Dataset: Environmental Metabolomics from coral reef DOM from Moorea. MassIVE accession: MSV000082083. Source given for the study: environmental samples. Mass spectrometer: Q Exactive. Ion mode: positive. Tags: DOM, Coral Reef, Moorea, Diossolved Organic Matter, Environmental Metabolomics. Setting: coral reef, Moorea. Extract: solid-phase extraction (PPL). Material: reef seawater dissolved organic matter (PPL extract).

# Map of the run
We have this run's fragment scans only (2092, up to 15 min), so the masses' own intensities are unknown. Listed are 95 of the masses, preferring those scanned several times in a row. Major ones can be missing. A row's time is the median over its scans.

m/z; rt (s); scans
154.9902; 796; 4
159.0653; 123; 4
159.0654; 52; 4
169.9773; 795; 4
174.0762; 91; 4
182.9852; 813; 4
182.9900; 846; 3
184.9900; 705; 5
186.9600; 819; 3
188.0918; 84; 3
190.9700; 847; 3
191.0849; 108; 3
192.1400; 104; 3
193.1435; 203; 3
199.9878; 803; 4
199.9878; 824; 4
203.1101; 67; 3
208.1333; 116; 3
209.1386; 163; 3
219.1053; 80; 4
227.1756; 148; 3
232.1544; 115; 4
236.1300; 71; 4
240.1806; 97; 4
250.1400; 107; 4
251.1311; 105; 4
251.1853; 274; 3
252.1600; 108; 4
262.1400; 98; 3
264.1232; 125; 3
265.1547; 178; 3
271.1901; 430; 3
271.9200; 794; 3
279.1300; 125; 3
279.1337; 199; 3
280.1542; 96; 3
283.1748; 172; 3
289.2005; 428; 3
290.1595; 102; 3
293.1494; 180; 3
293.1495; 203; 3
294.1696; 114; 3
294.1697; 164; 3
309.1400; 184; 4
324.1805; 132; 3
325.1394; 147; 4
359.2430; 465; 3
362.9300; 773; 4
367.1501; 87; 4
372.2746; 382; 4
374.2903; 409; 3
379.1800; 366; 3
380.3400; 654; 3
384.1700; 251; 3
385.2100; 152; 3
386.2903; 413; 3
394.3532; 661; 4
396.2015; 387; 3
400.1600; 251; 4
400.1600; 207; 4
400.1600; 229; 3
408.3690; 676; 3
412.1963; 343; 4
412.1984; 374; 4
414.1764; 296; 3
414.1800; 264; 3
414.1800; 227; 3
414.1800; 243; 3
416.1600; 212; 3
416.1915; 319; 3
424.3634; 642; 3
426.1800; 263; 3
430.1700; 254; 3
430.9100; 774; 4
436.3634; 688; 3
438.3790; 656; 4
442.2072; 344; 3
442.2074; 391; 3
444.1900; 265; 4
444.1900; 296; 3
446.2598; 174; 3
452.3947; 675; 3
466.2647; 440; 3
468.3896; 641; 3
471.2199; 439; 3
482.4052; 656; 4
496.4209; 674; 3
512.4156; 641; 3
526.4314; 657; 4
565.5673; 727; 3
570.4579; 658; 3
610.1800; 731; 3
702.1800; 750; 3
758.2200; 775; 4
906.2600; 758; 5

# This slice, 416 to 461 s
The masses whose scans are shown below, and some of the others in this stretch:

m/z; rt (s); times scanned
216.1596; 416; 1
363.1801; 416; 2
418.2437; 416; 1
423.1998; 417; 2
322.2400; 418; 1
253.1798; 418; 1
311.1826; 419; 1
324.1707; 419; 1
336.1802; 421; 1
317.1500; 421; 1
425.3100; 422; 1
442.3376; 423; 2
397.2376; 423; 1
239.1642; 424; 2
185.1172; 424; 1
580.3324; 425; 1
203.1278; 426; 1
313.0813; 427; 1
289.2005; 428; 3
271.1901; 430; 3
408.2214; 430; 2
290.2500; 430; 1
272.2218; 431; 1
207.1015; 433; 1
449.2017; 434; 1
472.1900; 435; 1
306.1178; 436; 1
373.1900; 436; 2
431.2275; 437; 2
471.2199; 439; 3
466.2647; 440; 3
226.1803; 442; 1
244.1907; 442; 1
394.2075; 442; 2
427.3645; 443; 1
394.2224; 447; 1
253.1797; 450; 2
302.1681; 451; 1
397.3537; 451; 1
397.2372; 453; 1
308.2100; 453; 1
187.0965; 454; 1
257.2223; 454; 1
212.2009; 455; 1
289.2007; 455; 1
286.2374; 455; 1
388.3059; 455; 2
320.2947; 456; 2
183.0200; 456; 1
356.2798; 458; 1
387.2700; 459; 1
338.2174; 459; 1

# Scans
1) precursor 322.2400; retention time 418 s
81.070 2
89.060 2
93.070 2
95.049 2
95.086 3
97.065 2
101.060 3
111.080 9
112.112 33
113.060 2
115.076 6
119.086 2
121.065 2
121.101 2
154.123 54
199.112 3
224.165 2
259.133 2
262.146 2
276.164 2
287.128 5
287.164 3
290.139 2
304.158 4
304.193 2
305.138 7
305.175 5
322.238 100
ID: Low-mass fragments fit 115.076 C6H11O2+, 112.112 C7H14N+, 111.080 C7H11O+, 101.060 C5H9O2+, 95.086 C7H11+.

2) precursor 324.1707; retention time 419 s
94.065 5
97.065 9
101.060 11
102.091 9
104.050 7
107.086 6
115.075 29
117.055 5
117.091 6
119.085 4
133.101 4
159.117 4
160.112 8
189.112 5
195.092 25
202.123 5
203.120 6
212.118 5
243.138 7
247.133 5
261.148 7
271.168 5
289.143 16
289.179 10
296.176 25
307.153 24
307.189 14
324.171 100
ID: Precursor loses CO to 296.176. Candidate ion formulas, none certain: C19H22N3O2+, score 0.54. If right, neutral C19H21N3O2, [M+H]+. Assuming C19H22N3O2+: fragments: 296.176 C18H22N3O+, 243.138 C16H19O2+, 212.118 C13H14N3+, 202.123 C13H16NO+, 195.092 C13H11N2+, 160.112 C11H14N+, 159.117 C12H15+, 133.101 C10H13+, 119.085 C9H11+, 117.091 C6H13O2+, 115.075 C6H11O2+, 107.086 C8H11+, 104.050 C7H6N+, 102.091 C5H12NO+, 101.060 C5H9O2+, 97.065 C6H9O+, 94.065 C6H8N+.

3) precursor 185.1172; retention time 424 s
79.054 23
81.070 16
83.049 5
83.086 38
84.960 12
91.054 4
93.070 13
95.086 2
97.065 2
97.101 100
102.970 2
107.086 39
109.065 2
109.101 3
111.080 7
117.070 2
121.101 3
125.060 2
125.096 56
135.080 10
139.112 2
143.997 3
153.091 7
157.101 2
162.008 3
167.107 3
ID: Composition C10H17O3+; not identified further.
Peak formulas, by exact mass: 153.091 C9H13O2+ (loss of CH4O); 135.080 C9H11O+; 125.096 C8H13O+ (loss of C2H4O2); 111.080 C7H11O+ (loss of C3H6O2); 107.086 C8H11+ (loss of C2H6O3); 97.101 C7H13+ (loss of C3H4O3); 93.070 C7H9+ (loss of C3H8O3); 83.086 C6H11+ (loss of C4H6O3); 83.049 C5H7O+ (loss of C5H10O2); 81.070 C6H9+ (loss of C4H8O3); 79.054 C6H7+ (loss of C4H10O3)

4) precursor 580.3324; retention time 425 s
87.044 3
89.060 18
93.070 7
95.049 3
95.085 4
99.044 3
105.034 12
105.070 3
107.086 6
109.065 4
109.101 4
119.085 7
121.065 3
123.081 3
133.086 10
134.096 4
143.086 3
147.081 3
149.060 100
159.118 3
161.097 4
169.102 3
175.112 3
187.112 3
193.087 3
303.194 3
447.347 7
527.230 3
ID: Tentatively O=C(OCCOCCOCCOCCOCCOCCOCCOCCOCCOCCO)c1ccccc1 (C27H46O12, [M+NH4]+).
Peak formulas, by exact mass: 149.060 C9H9O2+; 133.086 C6H13O3+; 119.085 C9H11+; 107.086 C8H11+; 105.034 C7H5O+; 95.085 C7H11+; 93.070 C7H9+; 89.060 C4H9O2+
Chance of each structure for C27H46O12 [M+NH4]+: O=C(OCCOCCOCCOCCOCCOCCOCCOCCOCCOCCO)c1ccccc1 (65%); none of these (35%)

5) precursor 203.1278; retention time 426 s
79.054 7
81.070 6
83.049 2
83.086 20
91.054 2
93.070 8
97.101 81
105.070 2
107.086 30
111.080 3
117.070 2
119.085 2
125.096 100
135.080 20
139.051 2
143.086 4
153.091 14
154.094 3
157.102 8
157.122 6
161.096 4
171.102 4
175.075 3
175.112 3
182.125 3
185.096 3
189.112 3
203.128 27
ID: [M+H]+ of C10H18O4; a weak lead is COC(=O)CCCCCCCC(=O)O or something close to it.
Peak formulas, by exact mass: 203.128 precursor; 157.122 C9H17O2+ (loss of CH2O2); 153.091 C9H13O2+; 135.080 C9H11O+; 125.096 C8H13O+ (loss of C2H6O3); 107.086 C8H11+; 97.101 C7H13+ (loss of C3H6O4); 93.070 C7H9+; 83.086 C6H11+ (loss of C4H8O4); 81.070 C6H9+ (loss of C4H10O4); 79.054 C6H7+
Chance of each structure for C10H18O4 [M+H]+: COC(=O)CCCCCCCC(=O)O (40%); Sebacic acid, O=C(O)CCCCCCCCC(=O)O (9%); none of these (51%)

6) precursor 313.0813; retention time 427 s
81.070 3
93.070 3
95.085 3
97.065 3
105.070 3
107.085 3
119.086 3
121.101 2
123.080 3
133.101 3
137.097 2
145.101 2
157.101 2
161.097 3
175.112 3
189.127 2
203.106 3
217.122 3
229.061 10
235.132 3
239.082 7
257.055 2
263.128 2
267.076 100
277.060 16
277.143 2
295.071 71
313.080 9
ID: Precursor loses H2O to 295.071, 2 H2O to 277.060, CH2O2 to 267.076. Candidate ion formulas, none certain: C16H13N2O5+, score 0.70. If right, neutral C16H12N2O5, [M+H]+. Assuming C16H13N2O5+: assigned product ions: 295.071 C16H11N2O4+, 277.060 C16H9N2O3+, 267.076 C15H11N2O3+, 239.082 C14H11N2O2+, 229.061 C12H9N2O3+.

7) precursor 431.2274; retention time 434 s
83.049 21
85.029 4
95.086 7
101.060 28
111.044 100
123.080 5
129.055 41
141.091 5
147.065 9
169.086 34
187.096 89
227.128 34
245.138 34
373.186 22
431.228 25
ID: Composition C21H35O9+; not identified further.
Peak formulas, by exact mass: 431.228 precursor; 373.186 C18H29O8+ (loss of C3H6O); 245.138 C12H21O5+ (loss of C9H14O4); 227.128 C12H19O4+; 187.096 C9H15O4+; 169.086 C9H13O3+; 147.065 C6H11O4+; 141.091 C8H13O2+; 129.055 C6H9O3+; 123.080 C8H11O+; 111.044 C6H7O2+; 101.060 C5H9O2+; 95.086 C7H11+; 85.029 C4H5O2+; 83.049 C5H7O+

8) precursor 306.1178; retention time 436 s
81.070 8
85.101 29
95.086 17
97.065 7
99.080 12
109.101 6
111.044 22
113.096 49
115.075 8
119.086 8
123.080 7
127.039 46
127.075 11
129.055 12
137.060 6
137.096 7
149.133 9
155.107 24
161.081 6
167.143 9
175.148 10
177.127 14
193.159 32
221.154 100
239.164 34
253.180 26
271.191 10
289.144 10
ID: Low-mass fragments fit 161.081 C7H13O4+, 155.107 C9H15O2+, 149.133 C11H17+, 137.060 C8H9O2+, 129.055 C6H9O3+, 127.075 C7H11O2+, 127.039 C6H7O3+, 123.080 C8H11O+, 119.086 C9H11+, 115.075 C6H11O2+, 113.096 C7H13O+, 111.044 C6H7O2+, 109.101 C8H13+, 99.080 C6H11O+, 97.065 C6H9O+, 95.086 C7H11+, 85.101 C6H13+, 81.070 C6H9+.

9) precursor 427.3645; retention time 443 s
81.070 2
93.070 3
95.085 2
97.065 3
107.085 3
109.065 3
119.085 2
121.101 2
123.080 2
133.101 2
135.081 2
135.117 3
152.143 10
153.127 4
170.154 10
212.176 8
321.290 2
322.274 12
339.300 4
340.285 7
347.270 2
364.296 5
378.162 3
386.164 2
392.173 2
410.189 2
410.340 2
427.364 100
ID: Best ion formula, uncertain: C23H47N4O3+.
Peak formulas, by exact mass: 427.364 precursor; 364.296 C21H38N3O2+; 340.285 C20H38NO3+ (loss of C3H9N3); 339.300 C20H39N2O2+ (loss of C3H8N2O); 322.274 C20H36NO2+ (loss of C3H11N3O); 321.290 C20H37N2O+ (loss of C3H10N2O2); 212.176 C11H22N3O+; 170.154 C10H20NO+; 153.127 C10H17O+; 152.143 C10H18N+; 135.117 C10H15+; 135.081 C9H11O+; 133.101 C10H13+; 123.080 C8H11O+; 121.101 C9H13+; 119.085 C9H11+; 109.065 C7H9O+; 107.085 C8H11+; 97.065 C6H9O+; 95.085 C7H11+; 93.070 C7H9+; 81.070 C6H9+

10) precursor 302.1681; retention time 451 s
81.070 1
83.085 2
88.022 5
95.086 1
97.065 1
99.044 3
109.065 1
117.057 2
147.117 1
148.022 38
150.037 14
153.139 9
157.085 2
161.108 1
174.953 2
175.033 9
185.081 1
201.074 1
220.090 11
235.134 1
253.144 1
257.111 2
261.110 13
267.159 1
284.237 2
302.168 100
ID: Low-mass fragments fit 99.044 C5H7O2+.

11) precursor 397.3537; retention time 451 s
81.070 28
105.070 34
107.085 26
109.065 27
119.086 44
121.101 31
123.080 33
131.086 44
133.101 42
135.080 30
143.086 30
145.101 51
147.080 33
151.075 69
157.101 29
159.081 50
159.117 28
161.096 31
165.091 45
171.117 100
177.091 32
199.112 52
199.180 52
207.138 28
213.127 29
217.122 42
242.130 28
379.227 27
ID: Possibly a dimer of the ion at 199.180. Candidate ion formulas, none certain: C22H45N4O2+, score 0.53. If right, neutral C22H44N4O2, [M+H]+. Assuming C22H45N4O2+: peaks explained: 217.122 C14H17O2+, 213.127 C15H17O+, 207.138 C13H19O2+, 199.180 C11H23N2O+, 199.112 C14H15O+, 177.091 C11H13O2+, 171.117 C13H15+, 165.091 C10H13O2+, 161.096 C11H13O+, 159.117 C12H15+, 159.081 C11H11O+, 157.101 C12H13+, 151.075 C9H11O2+, 147.080 C10H11O+, 145.101 C11H13+, 143.086 C11H11+, 135.080 C9H11O+, 133.101 C10H13+, 131.086 C10H11+, 123.080 C8H11O+, 121.101 C9H13+, 119.086 C9H11+, 109.065 C7H9O+, 107.085 C8H11+, 105.070 C8H9+, 81.070 C6H9+.

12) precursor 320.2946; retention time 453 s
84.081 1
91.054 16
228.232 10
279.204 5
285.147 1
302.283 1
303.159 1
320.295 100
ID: Composition C21H38NO+; not identified further. Class: Benzene and substituted derivatives.
Peak formulas, by exact mass: 320.295 precursor; 228.232 C14H30NO+ (loss of C7H8); 91.054 C7H7+; 84.081 C5H10N+
Chance of each structure for C21H38NO [M]+: benzyl-(2-hydroxydodecyl)-dimethylazanium, CCCCCCCCCCC(O)C[N+](C)(C)Cc1ccccc1 (18%); benzyl-(12-hydroxydodecyl)-dimethylazanium, C[N+](C)(CCCCCCCCCCCCO)Cc1ccccc1 (12%); benzyl-(11-hydroxydodecyl)-dimethylazanium, CC(O)CCCCCCCCCC[N+](C)(C)Cc1ccccc1 (5%); none of these (65%)

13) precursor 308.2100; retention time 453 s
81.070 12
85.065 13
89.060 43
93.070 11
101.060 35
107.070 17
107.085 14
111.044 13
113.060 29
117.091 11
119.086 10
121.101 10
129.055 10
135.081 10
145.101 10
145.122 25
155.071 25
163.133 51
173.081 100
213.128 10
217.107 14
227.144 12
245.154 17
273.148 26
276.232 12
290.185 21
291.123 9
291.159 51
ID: Low-mass fragments fit 145.122 C8H17O2+, 145.101 C11H13+, 121.101 C9H13+, 119.086 C9H11+, 117.091 C6H13O2+, 107.085 C8H11+, 107.070 C4H11O3+, 101.060 C5H9O2+, 93.070 C7H9+, 89.060 C4H9O2+, 85.065 C5H9O+, 81.070 C6H9+. Commonly read as 89.060 (polyethylene glycol unit), though other structures fit.

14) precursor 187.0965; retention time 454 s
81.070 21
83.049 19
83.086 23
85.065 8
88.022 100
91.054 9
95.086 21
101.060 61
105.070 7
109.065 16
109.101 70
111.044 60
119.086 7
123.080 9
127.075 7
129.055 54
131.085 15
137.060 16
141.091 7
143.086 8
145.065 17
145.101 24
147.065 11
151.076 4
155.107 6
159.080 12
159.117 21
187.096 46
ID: Composition C9H15O4+; not identified further.
Peak formulas, by exact mass: 187.096 precursor; 147.065 C6H11O4+ (loss of C3H4); 141.091 C8H13O2+ (loss of CH2O2); 137.060 C8H9O2+; 129.055 C6H9O3+ (loss of C3H6O); 127.075 C7H11O2+ (loss of C2H4O2); 123.080 C8H11O+ (loss of CH2O2 + H2O); 111.044 C6H7O2+ (loss of C3H8O2); 109.101 C8H13+ (loss of CH2O4); 109.065 C7H9O+ (loss of C2H6O3); 105.070 C8H9+; 101.060 C5H9O2+ (loss of C4H6O2); 95.086 C7H11+ (loss of C2H4O4); 91.054 C7H7+; 85.065 C5H9O+ (loss of C4H6O3); 83.086 C6H11+ (loss of C3H4O4); 83.049 C5H7O+ (loss of C4H8O3); 81.070 C6H9+ (loss of C3H6O4)
Chance of each structure for C9H14O4 [M+H]+: 6-oxo-6-prop-2-enoxyhexanoic acid, C=CCOC(=O)CCCCC(=O)O (12%); 2-methyl-1,4-dioxecane-5,10-dione, CC1COC(=O)CCCCC(=O)O1 (8%); none of these (80%)

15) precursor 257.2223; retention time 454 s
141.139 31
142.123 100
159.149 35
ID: C14H29N2O2+; most likely C14H28N2O2 as [M+H]+. No structure assigned.
Peak formulas, by exact mass: 159.149 C8H19N2O+ (loss of C6H10O); 142.123 C8H16NO+ (loss of C6H13NO); 141.139 C8H17N2+ (loss of C6H12O2)
Chance of each structure for C14H28N2O2 [M+H]+: N-[2-(hexanoylamino)ethyl]hexanamide, CCCCCC(=O)NCCNC(=O)CCCCC (36%); 2-ethyl-N-[2-(2-ethylbutanoylamino)ethyl]butanamide, CCC(CC)C(=O)NCCNC(=O)C(CC)CC (6%); none of these (58%)

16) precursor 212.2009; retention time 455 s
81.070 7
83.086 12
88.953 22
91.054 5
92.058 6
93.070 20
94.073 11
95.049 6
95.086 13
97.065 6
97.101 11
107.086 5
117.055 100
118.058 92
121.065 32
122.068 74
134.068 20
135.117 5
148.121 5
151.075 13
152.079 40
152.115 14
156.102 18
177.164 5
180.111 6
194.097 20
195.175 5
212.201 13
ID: Best ion formula, uncertain: C13H26NO+. Some main peaks are unassigned, so the spectrum may be mixed.

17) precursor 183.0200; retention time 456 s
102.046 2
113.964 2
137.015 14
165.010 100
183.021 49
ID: C9H8ClO2+; most likely C9H7ClO2 as [M+H]+. No structure assigned.
Peak formulas, by exact mass: 183.021 precursor; 165.010 C9H6ClO+ (loss of H2O); 137.015 C8H6Cl+ (loss of CH2O2)
Chance of each structure for C9H7ClO2 [M+H]+: 4-chlorocinnamic acid, O=C(O)C=Cc1ccc(Cl)cc1 (28%); 3-(2-chlorophenyl)prop-2-enoic acid, O=C(O)C=Cc1ccccc1Cl (6%); 6-chloro-3-methyl-3H-2-benzofuran-1-one, CC1OC(=O)c2cc(Cl)ccc21 (4%); 3-(3-chlorophenyl)prop-2-enoic acid, O=C(O)C=Cc1cccc(Cl)c1 (3%); none of these (59%)

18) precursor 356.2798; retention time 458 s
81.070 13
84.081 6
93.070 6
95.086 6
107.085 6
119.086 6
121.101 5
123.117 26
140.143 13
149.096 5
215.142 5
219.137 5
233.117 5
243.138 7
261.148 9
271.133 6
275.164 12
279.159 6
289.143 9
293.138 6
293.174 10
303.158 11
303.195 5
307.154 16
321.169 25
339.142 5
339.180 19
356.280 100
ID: Composition C20H38NO4+; not identified further. This scan alone may not settle the call.

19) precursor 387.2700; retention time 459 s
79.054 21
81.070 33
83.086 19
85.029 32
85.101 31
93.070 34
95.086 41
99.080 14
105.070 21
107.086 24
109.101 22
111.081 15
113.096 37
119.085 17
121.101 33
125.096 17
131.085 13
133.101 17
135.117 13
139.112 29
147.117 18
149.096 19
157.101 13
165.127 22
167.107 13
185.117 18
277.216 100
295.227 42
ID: Low-mass fragments fit 167.107 C10H15O2+, 165.127 C11H17O+, 157.101 C12H13+, 149.096 C10H13O+, 147.117 C11H15+, 139.112 C9H15O+, 135.117 C10H15+, 133.101 C10H13+, 131.085 C10H11+, 125.096 C8H13O+, 121.101 C9H13+, 119.085 C9H11+, 113.096 C7H13O+, 111.081 C7H11O+, 109.101 C8H13+, 107.086 C8H11+, 105.070 C8H9+, 99.080 C6H11O+, 95.086 C7H11+, 93.070 C7H9+, 85.101 C6H13+, 85.029 C4H5O2+, 83.086 C6H11+, 81.070 C6H9+, 79.054 C6H7+.

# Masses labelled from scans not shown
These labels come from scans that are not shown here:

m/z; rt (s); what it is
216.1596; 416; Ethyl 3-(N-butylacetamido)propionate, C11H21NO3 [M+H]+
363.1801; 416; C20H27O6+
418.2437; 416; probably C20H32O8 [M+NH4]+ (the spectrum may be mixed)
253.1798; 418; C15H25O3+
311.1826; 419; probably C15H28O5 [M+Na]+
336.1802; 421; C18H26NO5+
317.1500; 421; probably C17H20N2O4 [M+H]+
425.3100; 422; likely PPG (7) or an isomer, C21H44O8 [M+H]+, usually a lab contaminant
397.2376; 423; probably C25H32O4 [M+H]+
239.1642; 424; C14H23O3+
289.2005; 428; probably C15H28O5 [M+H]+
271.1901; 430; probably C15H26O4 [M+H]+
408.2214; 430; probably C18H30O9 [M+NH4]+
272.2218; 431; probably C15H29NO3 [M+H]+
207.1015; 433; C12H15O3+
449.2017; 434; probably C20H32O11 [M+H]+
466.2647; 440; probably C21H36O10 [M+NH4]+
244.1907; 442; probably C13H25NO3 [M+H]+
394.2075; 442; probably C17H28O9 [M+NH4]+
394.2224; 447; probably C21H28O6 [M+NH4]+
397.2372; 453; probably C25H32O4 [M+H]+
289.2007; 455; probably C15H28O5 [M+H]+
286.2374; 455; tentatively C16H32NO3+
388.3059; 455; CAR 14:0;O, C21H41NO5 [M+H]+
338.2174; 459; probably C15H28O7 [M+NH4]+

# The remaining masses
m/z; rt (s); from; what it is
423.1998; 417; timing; probably [M+Na]+ of the molecule that gives 418.2437 (C20H32O8)
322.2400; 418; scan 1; unknown
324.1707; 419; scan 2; unknown
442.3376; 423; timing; probably [M+NH4]+ of the molecule that gives 425.3100 (likely PPG (7) or an isomer), usually a lab contaminant
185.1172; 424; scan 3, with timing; probably [M+H-H2O]+ of the molecule that gives 203.1278 (tentatively COC(=O)CCCCCCCC(=O)O or an isomer)
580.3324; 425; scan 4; tentatively O=C(OCCOCCOCCOCCOCCOCCOCCOCCOCCOCCO)c1ccccc1, C27H46O12 [M+NH4]+, usually a lab contaminant
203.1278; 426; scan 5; tentatively COC(=O)CCCCCCCC(=O)O or an isomer, C10H18O4 [M+H]+
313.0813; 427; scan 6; unknown
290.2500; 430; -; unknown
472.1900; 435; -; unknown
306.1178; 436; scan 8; unknown
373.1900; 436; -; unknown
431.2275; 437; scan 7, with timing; probably [M+H-H2O]+ of the molecule that gives 466.2647 (C21H36O10)
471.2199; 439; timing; probably [M+Na]+ of the molecule that gives 466.2647 (C21H36O10)
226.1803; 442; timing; probably [M+H-H2O]+ of the molecule that gives 244.1907 (C13H25NO3)
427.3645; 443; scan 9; tentatively C23H47N4O3+
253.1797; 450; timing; probably [M+H-2H2O]+ of the molecule that gives 289.2007 (C15H28O5)
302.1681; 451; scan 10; unknown
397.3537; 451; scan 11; unknown
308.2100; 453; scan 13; unknown
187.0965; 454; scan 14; C9H15O4+
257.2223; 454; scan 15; probably C14H28N2O2 [M+H]+
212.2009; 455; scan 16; tentatively C13H26NO+ (the spectrum may be mixed)
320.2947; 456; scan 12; C21H38NO+
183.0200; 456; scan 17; probably C9H7ClO2 [M+H]+
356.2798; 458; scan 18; probably C20H38NO4+
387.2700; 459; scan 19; unknown

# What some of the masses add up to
- At 416 s, 2 masses probably come from one molecule, C20H32O8: 418.2437 [M+NH4]+ and 423.1998 [M+Na]+.
- At 422 s, 2 masses probably come from one molecule, likely PPG (7) or an isomer (C21H44O8), usually a lab contaminant: 425.3100 [M+H]+ and 442.3376 [M+NH4]+.
- At 426 s, 2 masses probably come from one molecule, tentatively COC(=O)CCCCCCCC(=O)O or an isomer (C10H18O4): 203.1278 [M+H]+ and 185.1172 [M+H-H2O]+.
- At 440 s, 3 masses probably come from one molecule, C21H36O10: 466.2647 [M+NH4]+, 471.2199 [M+Na]+ and 431.2275 [M+H-H2O]+.
- At 442 s, 2 masses probably come from one molecule, C13H25NO3: 244.1907 [M+H]+ and 226.1803 [M+H-H2O]+.
- At 455 s, 2 masses probably come from one molecule, C15H28O5: 289.2007 [M+H]+ and 253.1797 [M+H-2H2O]+.